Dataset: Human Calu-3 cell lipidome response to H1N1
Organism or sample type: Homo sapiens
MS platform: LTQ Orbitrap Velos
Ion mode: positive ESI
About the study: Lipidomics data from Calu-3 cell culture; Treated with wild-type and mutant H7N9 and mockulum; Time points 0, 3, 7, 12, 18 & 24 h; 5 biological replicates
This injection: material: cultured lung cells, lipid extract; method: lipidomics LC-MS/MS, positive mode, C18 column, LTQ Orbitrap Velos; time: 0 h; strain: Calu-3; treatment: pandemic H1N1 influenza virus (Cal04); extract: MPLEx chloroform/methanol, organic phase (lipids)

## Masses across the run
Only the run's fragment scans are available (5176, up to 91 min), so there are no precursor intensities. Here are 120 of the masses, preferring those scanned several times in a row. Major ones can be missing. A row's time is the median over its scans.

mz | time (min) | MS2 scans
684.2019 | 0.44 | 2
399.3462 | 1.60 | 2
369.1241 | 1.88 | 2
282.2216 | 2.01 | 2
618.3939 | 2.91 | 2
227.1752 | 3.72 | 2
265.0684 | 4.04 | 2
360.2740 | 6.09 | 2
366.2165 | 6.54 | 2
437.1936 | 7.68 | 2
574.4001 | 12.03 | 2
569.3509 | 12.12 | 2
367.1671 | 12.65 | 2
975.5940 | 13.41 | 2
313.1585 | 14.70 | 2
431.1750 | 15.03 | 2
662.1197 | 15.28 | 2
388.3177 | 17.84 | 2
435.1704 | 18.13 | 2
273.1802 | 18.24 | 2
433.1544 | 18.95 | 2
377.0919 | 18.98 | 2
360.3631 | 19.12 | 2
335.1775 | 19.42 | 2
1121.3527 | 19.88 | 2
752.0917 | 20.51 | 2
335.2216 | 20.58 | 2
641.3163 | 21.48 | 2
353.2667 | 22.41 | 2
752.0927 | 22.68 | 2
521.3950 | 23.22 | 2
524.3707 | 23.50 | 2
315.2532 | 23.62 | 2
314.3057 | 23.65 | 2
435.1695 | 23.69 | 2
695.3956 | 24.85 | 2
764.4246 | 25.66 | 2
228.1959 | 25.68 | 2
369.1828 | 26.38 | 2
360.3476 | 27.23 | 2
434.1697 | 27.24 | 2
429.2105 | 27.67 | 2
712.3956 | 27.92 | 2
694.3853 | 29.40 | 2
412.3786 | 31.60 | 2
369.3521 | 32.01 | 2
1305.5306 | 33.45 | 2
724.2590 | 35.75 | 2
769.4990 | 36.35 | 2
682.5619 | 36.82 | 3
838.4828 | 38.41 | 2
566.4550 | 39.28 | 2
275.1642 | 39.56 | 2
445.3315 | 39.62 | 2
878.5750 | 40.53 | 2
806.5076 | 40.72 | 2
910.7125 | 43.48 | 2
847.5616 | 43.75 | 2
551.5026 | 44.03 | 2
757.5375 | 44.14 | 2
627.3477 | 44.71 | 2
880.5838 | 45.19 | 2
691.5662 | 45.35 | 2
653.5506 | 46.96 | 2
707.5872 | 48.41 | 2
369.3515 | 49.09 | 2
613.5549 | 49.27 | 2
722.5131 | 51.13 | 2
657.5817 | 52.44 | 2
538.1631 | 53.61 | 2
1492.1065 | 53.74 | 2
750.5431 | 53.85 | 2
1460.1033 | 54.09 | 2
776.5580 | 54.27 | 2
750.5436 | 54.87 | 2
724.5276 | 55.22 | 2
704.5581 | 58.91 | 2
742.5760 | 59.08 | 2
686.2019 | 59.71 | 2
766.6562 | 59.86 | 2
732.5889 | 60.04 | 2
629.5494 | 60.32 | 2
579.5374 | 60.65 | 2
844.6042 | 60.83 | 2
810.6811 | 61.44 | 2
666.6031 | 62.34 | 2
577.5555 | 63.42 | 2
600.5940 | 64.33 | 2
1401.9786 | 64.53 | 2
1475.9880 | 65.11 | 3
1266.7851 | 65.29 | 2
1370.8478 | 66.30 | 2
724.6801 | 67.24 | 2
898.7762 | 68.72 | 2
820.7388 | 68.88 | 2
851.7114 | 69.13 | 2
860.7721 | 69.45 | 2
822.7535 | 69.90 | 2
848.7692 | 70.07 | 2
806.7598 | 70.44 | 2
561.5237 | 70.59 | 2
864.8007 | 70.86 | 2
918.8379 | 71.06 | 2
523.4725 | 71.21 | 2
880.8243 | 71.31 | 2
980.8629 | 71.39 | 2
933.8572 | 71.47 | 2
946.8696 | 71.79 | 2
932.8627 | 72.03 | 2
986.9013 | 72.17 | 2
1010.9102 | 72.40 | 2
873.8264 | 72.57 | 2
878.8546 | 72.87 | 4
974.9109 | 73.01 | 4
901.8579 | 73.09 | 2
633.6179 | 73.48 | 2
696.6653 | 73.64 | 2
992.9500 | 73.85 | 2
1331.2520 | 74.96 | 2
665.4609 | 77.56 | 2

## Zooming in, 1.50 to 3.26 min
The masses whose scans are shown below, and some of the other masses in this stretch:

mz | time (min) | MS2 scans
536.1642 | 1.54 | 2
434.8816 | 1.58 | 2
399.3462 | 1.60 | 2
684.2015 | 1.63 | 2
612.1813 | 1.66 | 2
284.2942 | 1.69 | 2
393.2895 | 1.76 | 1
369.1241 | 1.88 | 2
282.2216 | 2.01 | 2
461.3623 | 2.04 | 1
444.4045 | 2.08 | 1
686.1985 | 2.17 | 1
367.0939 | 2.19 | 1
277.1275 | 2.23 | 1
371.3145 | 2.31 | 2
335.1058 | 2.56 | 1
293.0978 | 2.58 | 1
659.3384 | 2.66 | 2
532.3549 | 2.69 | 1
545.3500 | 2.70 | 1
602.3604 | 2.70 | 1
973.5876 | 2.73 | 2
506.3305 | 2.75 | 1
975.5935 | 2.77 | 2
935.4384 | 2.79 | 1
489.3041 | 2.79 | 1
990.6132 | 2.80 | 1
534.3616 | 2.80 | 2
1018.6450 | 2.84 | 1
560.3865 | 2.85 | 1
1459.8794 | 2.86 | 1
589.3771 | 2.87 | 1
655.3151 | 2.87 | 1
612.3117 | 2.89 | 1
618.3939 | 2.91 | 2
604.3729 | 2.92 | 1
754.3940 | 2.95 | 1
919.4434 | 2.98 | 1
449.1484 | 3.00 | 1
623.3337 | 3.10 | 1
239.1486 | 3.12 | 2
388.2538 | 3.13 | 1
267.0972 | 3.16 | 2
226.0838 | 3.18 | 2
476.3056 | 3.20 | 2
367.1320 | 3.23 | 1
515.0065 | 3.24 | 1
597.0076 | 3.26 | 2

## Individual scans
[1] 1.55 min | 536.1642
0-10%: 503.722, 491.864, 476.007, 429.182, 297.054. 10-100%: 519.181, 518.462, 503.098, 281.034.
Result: Likely siloxane background ion. This scan alone may not settle the call. Confidence 0.93.

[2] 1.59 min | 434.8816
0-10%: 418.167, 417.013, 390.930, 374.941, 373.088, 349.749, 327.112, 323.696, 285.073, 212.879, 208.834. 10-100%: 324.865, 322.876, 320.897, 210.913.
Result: Likely inorganic or metal-containing ion. This scan alone may not settle the call. Confidence 0.78.

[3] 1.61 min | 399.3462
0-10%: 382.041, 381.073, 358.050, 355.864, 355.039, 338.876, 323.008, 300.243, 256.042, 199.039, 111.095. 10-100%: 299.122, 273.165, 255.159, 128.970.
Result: Composition C24H47O4+; not identified further. This scan alone may not settle the call. Some main peaks are unassigned, so the spectrum may be mixed.

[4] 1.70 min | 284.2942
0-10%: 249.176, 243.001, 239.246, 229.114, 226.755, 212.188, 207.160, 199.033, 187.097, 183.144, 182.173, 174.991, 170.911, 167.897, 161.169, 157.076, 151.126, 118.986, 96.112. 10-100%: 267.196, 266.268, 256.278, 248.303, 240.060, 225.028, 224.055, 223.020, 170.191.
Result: Tentative composition C18H38NO+.

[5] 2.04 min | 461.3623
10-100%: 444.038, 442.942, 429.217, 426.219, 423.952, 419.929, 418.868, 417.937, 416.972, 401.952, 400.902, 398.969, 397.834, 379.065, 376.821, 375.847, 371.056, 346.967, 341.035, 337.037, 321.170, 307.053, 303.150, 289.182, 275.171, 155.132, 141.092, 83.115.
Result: Tentative composition C29H49O4+. Some main peaks are unassigned, so the spectrum may be mixed.

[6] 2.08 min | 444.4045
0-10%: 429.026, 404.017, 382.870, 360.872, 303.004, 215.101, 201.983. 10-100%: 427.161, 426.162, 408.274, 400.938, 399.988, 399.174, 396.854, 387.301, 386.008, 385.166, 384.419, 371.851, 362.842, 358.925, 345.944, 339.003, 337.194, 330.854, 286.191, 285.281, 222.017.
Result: Tentative composition C26H54NO4+. Some main peaks are unassigned, so the spectrum may be mixed.

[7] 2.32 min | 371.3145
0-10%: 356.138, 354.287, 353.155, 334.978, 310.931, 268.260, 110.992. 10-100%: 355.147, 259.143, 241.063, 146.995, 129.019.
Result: Tentative composition C22H43O4+. This scan alone may not settle the call. Some main peaks are unassigned, so the spectrum may be mixed.

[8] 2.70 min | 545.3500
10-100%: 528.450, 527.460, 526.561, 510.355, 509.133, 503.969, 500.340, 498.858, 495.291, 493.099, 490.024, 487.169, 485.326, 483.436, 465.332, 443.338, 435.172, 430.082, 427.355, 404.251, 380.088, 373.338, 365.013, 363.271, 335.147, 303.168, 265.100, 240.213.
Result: Tentative composition C31H50N2O4P+. This ion alone may not settle the call. Some main peaks are unassigned, so the spectrum may be mixed.

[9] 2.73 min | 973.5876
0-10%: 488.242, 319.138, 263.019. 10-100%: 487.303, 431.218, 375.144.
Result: Tentative composition C58H87O8P2+. This scan alone may not settle the call.

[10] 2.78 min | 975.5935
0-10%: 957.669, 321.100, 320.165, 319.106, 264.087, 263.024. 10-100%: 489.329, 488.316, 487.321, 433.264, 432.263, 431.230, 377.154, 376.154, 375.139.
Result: Tentative composition C58H87O8P2+. What was isolated is the M+2 isotope of that ion. Confidence 0.77.

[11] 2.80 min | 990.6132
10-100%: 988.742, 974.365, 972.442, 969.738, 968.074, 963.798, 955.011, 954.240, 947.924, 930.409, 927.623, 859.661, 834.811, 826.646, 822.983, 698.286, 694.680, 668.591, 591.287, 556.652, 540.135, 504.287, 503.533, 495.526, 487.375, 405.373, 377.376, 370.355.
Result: Tentative composition C58H90NO8P2+. This ion alone may not settle the call. Some main peaks are unassigned, so the spectrum may be mixed.

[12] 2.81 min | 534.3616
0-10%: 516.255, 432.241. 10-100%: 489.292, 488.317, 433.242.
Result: Candidate ion formulas, none certain: C31H52NO4S+ 0.17; C25H53NNaO9+ 0.10. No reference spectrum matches.

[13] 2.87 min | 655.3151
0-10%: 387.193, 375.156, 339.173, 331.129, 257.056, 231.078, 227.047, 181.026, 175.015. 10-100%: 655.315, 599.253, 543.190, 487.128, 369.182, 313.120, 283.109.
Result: Mass differences fit C4H8 to 599.253. Candidate ion formulas, none certain: C40H44N2NaO5+ 0.48. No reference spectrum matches.

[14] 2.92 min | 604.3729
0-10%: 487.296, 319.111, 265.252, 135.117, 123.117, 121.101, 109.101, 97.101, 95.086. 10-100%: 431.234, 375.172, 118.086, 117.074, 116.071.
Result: By mass alone: 118.086 C5H12NO2+, 116.071 C5H10NO2+. Formula: undetermined. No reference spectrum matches.

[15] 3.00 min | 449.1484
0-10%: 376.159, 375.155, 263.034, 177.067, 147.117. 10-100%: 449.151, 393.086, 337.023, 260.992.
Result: Mass differences fit C4H8 to 393.086. Candidate ion formulas, none certain: C24H27NaO5P+ 0.11. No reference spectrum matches.

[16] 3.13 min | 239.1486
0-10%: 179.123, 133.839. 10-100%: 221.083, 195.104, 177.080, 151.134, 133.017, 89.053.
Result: Composition C10H23O6+; not identified further. This scan alone may not settle the call. Some main peaks are unassigned, so the spectrum may be mixed.

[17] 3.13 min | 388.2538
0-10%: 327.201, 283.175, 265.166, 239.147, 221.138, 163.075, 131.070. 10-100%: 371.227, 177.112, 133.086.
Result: Likely Octaethylene glycol, OCCOCCOCCOCCOCCOCCOCCOCCO (C16H34O9, [M+NH4]+). Confidence 0.81. Class: Organooxygen compounds.
Possible structures for C16H34O9 [M+NH4]+ (probability):
  Octaethylene glycol, OCCOCCOCCOCCOCCOCCOCCOCCO (0.81)
  other (0.19)
Annotated peaks:
  133.086: C6H13O3+ (piece *CCOCCOCCO)
  177.112: C8H17O4+ (piece *CCOCCOCCOCCO)
  327.201: C14H31O8+ (piece *OCCOCCOCCOCCOCCOCCOCCO)
  371.227: C16H35O9+ (loss of NH3)

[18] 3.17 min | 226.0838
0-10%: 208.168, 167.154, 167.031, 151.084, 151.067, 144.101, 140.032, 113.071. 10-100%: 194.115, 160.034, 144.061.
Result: By mass alone: 113.071 C5H9N2O+. Formula: undetermined. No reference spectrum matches.

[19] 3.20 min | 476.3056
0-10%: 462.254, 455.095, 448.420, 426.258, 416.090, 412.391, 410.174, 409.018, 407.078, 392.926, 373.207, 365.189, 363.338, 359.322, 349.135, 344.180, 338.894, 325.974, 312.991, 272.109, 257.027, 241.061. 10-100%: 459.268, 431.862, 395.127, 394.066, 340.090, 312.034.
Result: Composition C20H46NO11+; not identified further. This scan alone may not settle the call.

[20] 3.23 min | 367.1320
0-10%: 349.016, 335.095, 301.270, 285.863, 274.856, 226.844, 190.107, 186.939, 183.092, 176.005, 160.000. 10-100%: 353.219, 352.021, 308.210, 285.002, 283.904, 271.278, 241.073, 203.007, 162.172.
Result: Composition C17H23N2O5S+; not identified further. This scan alone may not settle the call.

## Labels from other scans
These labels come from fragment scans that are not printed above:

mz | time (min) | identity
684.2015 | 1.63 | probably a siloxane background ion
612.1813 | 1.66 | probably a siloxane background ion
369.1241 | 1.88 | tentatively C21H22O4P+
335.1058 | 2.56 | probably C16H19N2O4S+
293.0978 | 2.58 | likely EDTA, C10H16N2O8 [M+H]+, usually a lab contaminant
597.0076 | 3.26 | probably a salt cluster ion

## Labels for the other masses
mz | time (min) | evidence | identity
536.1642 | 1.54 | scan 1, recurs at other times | probably a siloxane background ion (perhaps background, or a peak's tail)
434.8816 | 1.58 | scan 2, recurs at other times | probably an inorganic or metal-containing ion (perhaps background, or a peak's tail)
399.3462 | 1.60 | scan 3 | probably C24H47O4+ (the spectrum may be mixed)
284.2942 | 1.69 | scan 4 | tentatively C18H38NO+
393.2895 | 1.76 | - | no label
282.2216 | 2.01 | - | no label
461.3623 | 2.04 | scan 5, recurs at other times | tentatively C29H49O4+ (the spectrum may be mixed) (perhaps background, or a peak's tail)
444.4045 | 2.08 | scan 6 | tentatively C26H54NO4+ (the spectrum may be mixed)
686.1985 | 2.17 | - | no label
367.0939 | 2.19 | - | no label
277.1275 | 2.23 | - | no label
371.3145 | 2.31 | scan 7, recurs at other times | tentatively C22H43O4+ (the spectrum may be mixed) (perhaps background, or a peak's tail)
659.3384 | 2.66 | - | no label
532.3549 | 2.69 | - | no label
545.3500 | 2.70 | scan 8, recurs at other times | tentatively C31H50N2O4P+ (the spectrum may be mixed) (perhaps background, or a peak's tail)
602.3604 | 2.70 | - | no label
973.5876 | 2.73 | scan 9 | tentatively C58H87O8P2+
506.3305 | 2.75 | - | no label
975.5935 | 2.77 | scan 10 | perhaps an isotope peak of C58H87O8P2+
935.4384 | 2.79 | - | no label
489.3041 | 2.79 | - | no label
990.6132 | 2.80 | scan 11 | tentatively C58H90NO8P2+ (the spectrum may be mixed)
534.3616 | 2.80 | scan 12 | no label
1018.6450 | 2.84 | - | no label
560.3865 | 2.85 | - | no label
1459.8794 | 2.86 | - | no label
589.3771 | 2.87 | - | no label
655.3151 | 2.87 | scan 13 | no label
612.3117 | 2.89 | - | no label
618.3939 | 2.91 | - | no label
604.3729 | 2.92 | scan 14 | no label
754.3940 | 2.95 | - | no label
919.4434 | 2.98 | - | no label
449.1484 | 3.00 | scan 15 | no label
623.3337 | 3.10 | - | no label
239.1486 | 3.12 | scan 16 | probably C10H23O6+ (the spectrum may be mixed)
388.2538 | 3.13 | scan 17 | likely Octaethylene glycol, C16H34O9 [M+NH4]+, usually a lab contaminant
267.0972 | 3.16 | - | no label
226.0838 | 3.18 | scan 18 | no label
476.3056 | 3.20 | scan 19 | probably C20H46NO11+
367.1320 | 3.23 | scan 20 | probably C17H23N2O5S+
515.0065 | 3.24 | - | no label